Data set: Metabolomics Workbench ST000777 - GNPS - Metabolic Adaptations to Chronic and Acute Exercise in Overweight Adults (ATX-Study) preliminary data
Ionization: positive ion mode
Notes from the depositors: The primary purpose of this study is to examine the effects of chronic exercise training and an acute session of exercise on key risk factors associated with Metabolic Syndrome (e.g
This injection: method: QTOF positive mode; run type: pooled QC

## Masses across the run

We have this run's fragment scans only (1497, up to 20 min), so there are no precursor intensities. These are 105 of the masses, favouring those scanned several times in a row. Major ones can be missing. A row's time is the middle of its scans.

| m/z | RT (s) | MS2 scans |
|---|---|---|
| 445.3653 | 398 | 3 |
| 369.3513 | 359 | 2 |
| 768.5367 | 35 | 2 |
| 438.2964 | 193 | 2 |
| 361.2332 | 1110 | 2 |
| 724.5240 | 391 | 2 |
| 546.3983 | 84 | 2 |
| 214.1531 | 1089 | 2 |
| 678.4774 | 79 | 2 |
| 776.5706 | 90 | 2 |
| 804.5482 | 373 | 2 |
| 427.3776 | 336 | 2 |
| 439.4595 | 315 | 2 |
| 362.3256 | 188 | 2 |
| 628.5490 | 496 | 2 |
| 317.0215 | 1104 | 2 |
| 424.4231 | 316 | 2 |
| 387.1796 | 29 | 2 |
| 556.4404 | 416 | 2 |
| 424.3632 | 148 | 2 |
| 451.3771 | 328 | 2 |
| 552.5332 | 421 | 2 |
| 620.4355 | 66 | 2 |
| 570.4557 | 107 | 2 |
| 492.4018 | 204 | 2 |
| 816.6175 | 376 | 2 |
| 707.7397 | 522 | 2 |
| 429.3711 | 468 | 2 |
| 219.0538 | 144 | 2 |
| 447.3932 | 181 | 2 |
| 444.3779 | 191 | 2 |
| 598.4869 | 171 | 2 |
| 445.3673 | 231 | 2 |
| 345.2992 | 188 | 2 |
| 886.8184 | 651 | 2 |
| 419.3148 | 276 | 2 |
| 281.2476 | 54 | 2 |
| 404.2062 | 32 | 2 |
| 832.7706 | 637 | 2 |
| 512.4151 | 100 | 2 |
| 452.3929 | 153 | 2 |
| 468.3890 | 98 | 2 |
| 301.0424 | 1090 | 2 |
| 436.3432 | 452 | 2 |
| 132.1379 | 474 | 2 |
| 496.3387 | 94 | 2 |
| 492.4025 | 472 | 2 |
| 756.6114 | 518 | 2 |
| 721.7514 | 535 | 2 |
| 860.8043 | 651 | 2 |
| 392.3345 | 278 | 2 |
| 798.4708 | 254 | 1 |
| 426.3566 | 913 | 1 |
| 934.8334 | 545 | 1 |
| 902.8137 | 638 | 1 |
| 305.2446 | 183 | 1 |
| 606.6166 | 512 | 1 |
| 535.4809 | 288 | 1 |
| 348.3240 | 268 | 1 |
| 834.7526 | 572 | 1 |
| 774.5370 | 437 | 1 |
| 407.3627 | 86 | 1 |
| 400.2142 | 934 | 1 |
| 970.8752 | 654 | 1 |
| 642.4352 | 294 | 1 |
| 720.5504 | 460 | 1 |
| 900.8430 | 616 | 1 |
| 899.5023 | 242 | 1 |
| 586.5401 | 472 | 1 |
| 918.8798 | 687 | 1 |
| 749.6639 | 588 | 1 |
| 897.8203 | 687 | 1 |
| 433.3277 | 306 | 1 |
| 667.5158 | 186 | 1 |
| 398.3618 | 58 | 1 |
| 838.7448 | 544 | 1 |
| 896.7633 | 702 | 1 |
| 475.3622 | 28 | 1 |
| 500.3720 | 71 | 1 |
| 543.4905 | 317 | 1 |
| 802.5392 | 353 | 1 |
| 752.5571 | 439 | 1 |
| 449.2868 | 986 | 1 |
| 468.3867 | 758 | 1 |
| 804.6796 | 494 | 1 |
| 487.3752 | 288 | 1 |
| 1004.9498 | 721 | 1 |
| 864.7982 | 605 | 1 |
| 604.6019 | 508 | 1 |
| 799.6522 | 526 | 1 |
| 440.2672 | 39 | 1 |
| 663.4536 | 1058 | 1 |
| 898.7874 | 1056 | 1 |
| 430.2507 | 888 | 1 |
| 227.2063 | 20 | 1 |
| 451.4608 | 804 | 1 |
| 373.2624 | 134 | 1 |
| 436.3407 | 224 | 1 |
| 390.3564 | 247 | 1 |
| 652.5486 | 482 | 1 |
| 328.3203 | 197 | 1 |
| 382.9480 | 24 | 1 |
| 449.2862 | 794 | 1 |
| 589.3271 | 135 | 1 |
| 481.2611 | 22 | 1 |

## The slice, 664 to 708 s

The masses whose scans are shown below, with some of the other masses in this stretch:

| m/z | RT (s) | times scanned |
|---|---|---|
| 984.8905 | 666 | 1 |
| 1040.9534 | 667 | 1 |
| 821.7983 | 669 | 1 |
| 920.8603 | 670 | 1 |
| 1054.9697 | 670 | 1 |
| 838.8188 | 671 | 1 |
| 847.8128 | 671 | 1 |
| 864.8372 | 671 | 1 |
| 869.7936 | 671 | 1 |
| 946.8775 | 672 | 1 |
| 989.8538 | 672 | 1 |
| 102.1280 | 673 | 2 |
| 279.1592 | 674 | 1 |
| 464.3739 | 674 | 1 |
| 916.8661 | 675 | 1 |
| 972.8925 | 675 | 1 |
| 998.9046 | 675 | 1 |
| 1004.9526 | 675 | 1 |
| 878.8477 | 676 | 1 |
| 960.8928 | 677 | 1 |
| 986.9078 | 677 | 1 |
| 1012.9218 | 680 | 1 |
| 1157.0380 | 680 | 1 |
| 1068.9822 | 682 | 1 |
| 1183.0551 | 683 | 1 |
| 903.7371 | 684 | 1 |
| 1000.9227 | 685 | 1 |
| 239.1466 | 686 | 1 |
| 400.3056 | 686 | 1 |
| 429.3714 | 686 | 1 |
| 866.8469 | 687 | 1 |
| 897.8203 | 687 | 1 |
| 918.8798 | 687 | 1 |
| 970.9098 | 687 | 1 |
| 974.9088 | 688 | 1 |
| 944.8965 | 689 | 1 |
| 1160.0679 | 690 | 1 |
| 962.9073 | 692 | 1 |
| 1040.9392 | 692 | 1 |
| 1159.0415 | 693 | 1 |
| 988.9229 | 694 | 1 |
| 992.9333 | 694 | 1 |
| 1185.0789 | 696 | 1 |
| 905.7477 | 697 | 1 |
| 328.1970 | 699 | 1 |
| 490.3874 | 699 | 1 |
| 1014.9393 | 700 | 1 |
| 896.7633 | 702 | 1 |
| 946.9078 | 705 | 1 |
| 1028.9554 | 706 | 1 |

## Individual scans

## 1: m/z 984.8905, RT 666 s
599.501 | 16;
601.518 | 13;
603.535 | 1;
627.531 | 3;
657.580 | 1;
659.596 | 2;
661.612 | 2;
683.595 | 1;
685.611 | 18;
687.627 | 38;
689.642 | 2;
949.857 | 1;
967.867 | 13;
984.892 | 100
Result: Lipid: TG 60:4 (C63H114O6, [M+NH4]+).
Peaks:
  599.501 C39H67O4+
  601.518 C39H69O4+
  627.531 C41H71O4+
  659.596 C43H79O4+
  661.612 C43H81O4+
  685.611 C45H81O4+
  687.627 C45H83O4+
  689.642 C45H85O4+
  967.867 C63H115O6+ (NH3 lost)
  984.892 precursor

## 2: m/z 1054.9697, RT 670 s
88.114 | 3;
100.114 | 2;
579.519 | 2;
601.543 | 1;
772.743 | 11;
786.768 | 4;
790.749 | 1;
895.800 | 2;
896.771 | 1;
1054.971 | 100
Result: Ion formula probably C68H128NO6+. (p = 0.67).
Peaks:
  772.743 C47H98NO6+
  786.768 C52H100NO3+
  895.800 C58H105NO5+•
  1054.971 precursor

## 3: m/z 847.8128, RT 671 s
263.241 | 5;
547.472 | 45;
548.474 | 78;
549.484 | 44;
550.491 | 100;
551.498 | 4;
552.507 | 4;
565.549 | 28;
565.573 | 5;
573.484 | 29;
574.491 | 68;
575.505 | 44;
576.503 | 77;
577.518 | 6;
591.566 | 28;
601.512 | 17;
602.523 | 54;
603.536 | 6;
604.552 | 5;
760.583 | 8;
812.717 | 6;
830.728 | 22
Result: Ion formula probably C55H107O5+. This ion alone may not settle the call.

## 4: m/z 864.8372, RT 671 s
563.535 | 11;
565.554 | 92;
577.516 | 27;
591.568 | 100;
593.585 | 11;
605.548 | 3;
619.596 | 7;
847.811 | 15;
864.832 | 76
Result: Ion formula probably C55H110NO5+.
Peaks:
  565.554 C37H73O3+
  591.568 C39H75O3+
  593.585 C39H77O3+
  847.811 C55H107O5+ (NH3 lost)
  864.832 precursor

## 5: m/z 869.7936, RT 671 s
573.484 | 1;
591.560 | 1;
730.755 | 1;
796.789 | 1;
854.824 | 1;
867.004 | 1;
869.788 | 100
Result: Ion formula probably C55H106NaO5+.
Peaks:
  573.484 C35H66NaO4+
  869.788 precursor

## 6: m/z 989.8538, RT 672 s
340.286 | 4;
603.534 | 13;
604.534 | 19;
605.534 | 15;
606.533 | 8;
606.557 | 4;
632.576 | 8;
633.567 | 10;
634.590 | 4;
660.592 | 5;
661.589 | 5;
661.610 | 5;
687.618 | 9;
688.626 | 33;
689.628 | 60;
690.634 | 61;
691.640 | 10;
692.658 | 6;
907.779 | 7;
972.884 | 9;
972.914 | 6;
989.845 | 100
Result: Ion formula probably C63H114NaO6+. This ion alone may not settle the call.

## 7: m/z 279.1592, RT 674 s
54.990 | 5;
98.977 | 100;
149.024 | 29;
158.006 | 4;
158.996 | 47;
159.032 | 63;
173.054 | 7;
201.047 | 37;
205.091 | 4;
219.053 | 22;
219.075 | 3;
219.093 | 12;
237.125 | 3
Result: Reads as calcium adduct ion (CaC10H27N2O4+). (p = 0.73)

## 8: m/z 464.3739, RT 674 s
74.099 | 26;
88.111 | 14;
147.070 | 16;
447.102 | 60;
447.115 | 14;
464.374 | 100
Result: Composition C28H50NO4+; not identified further. This scan alone may not settle the call.

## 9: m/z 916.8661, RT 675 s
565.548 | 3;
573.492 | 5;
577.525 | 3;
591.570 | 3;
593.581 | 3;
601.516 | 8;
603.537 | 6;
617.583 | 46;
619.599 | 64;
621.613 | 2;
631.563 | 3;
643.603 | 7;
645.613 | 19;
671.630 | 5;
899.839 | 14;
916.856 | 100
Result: Mass differences fit NH3 to 899.839. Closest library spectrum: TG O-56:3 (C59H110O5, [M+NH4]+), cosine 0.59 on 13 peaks; too weak to name it.

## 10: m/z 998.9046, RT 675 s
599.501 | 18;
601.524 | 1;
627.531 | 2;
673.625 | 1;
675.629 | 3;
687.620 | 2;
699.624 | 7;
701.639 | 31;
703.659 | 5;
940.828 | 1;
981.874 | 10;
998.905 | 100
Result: Composition C64H120NO6+; not identified further.

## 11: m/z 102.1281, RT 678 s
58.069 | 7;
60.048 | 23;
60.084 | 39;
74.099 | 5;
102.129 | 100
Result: Ion formula probably C6H16N+.

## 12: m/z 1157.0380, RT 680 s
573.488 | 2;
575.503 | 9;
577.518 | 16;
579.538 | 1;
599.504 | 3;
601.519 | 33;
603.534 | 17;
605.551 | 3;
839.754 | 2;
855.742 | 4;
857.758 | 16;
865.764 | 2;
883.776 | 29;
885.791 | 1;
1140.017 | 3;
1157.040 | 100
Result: C73H138NO8+; most likely C73H134O8 as [M+NH4]+. No structure assigned.

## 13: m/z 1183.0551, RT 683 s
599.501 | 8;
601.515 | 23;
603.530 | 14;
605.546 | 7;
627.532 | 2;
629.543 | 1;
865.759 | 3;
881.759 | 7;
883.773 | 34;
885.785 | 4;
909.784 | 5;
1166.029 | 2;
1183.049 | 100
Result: C75H140NO8+; most likely C75H136O8 as [M+NH4]+. No structure assigned.

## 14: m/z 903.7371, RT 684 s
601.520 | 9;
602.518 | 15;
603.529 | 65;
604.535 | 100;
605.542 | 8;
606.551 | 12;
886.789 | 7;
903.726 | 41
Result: Ion formula probably C57H100NaO6+. This ion alone may not settle the call.

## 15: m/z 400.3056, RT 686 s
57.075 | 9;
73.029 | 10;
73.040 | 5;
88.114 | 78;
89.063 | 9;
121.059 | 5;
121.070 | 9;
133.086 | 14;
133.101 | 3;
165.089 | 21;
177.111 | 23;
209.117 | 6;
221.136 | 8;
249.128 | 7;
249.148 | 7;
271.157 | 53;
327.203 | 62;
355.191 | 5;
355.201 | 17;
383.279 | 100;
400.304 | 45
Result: Mass differences fit NH3 to 383.279. Small ions: 133.086 C6H13O3+, 73.029 C3H5O2+.

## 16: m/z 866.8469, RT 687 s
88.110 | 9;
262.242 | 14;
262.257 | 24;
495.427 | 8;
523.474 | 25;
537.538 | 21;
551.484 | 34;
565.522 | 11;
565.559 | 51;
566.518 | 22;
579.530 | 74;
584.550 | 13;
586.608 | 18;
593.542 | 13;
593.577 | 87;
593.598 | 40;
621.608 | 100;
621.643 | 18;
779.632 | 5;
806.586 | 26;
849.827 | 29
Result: Ion formula probably C55H112NO5+.

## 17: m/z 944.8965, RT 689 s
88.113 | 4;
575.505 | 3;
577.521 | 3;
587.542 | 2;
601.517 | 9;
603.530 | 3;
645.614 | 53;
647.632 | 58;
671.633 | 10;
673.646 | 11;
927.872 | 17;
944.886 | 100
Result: Ion formula probably C61H118NO5+.
Peaks:
  575.505 C37H67O4+
  577.521 C37H69O4+
  645.614 C43H81O3+
  647.632 C43H83O3+
  671.633 C45H83O3+
  673.646 C45H85O3+
  927.872 C61H115O5+ (NH3 lost)

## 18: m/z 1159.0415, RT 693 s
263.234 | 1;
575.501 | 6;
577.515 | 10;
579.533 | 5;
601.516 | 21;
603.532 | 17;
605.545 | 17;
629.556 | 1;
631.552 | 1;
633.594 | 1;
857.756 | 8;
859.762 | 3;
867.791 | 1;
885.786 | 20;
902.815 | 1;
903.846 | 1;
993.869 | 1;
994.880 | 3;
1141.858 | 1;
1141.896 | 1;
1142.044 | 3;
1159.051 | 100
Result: Composition C73H138NO8+; not identified further. What was isolated is the M+2 isotope of that ion.

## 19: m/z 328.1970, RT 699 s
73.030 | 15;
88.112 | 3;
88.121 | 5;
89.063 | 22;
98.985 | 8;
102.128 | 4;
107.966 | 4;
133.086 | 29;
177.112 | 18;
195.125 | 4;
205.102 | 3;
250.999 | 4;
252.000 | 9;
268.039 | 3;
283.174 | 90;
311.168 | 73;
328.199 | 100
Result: Tentatively O=COCCOCCOCCOCCOCCOCCO or a related isomer (C13H26O8, [M+NH4]+). (p = 0.52).
Peaks:
  133.086 C6H13O3+
  177.112 C8H17O4+
  283.174 C12H27O7+ (CH3NO lost)
  311.168 C13H27O8+ (NH3 lost)
  328.199 precursor
Chance of each structure for C13H26O8 [M+NH4]+:
  40% O=COCCOCCOCCOCCOCCOCCO
  60% something else

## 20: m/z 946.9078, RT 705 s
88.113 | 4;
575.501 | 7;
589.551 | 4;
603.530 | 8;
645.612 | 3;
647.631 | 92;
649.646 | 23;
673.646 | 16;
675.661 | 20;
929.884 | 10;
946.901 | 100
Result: Mass differences fit NH3 to 929.884. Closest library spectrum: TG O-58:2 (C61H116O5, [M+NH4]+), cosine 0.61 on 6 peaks; too weak to name it. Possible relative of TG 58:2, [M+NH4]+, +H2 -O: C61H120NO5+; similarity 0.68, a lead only.

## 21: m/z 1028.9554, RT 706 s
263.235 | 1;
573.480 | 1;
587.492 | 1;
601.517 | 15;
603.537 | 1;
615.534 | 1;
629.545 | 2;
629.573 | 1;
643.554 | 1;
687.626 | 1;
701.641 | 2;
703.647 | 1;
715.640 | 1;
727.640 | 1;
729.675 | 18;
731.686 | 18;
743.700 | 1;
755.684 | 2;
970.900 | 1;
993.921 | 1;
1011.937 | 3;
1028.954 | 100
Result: Composition C66H126NO6+; not identified further. (p = 0.99). Likely class: Glycerolipids.
Peaks:
  601.517 C39H69O4+
  603.537 C39H71O4+
  615.534 C40H71O4+
  701.641 C46H85O4+
  729.675 C48H89O4+
  993.921 C66H121O5+ (H2O + NH3 lost)
  1011.937 C66H123O6+ (NH3 lost)
  1028.954 precursor

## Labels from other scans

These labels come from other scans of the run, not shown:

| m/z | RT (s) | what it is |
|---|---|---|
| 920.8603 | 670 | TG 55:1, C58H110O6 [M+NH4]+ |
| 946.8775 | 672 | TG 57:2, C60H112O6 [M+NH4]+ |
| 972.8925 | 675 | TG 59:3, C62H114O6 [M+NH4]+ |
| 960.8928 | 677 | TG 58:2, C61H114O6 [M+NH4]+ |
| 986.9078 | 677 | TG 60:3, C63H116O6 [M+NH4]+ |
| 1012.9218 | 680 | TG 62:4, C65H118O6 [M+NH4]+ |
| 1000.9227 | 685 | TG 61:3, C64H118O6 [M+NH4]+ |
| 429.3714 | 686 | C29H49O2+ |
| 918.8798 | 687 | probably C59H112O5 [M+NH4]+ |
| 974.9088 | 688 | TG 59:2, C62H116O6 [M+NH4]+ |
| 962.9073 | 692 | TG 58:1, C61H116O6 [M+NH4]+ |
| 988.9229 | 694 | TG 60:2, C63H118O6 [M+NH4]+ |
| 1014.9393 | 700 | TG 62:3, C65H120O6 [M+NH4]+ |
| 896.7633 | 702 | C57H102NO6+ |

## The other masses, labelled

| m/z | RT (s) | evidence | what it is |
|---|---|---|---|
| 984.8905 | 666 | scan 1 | TG 60:4, C63H114O6 [M+NH4]+ |
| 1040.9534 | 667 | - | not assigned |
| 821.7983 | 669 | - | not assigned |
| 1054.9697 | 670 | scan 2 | tentatively C68H128NO6+ |
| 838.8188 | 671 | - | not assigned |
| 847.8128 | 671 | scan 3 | tentatively C55H107O5+ |
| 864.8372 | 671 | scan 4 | tentatively C55H110NO5+ |
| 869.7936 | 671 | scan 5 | tentatively C55H106NaO5+ |
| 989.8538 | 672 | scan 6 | tentatively C63H114NaO6+ |
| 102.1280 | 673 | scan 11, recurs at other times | tentatively C6H16N+ (perhaps background, or a peak's tail) |
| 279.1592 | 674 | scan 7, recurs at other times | probably a calcium adduct ion (perhaps background, or a peak's tail) |
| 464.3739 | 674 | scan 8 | probably C28H50NO4+ |
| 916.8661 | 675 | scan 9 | not assigned |
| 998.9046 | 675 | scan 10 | probably C64H120NO6+ |
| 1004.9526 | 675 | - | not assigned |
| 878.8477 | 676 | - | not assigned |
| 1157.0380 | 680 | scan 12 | probably C73H134O8 [M+NH4]+ |
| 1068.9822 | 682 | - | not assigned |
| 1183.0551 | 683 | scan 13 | probably C75H136O8 [M+NH4]+ |
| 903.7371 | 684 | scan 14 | tentatively C57H100NaO6+ |
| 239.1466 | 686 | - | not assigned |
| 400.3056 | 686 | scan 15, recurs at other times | not assigned (perhaps background, or a peak's tail) |
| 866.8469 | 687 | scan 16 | tentatively C55H112NO5+ |
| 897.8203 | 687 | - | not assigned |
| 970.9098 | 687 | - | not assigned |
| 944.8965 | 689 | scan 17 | tentatively C61H118NO5+ |
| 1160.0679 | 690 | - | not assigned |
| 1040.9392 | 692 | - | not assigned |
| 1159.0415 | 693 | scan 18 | perhaps an isotope peak of C73H138NO8+ |
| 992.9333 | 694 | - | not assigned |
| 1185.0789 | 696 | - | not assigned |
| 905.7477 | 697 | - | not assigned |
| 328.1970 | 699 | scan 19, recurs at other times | tentatively O=COCCOCCOCCOCCOCCOCCO or an isomer, C13H26O8 [M+NH4]+, usually a lab contaminant (perhaps background, or a peak's tail) |
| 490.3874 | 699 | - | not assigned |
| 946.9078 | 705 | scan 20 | not assigned |
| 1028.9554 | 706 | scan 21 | C66H126NO6+ |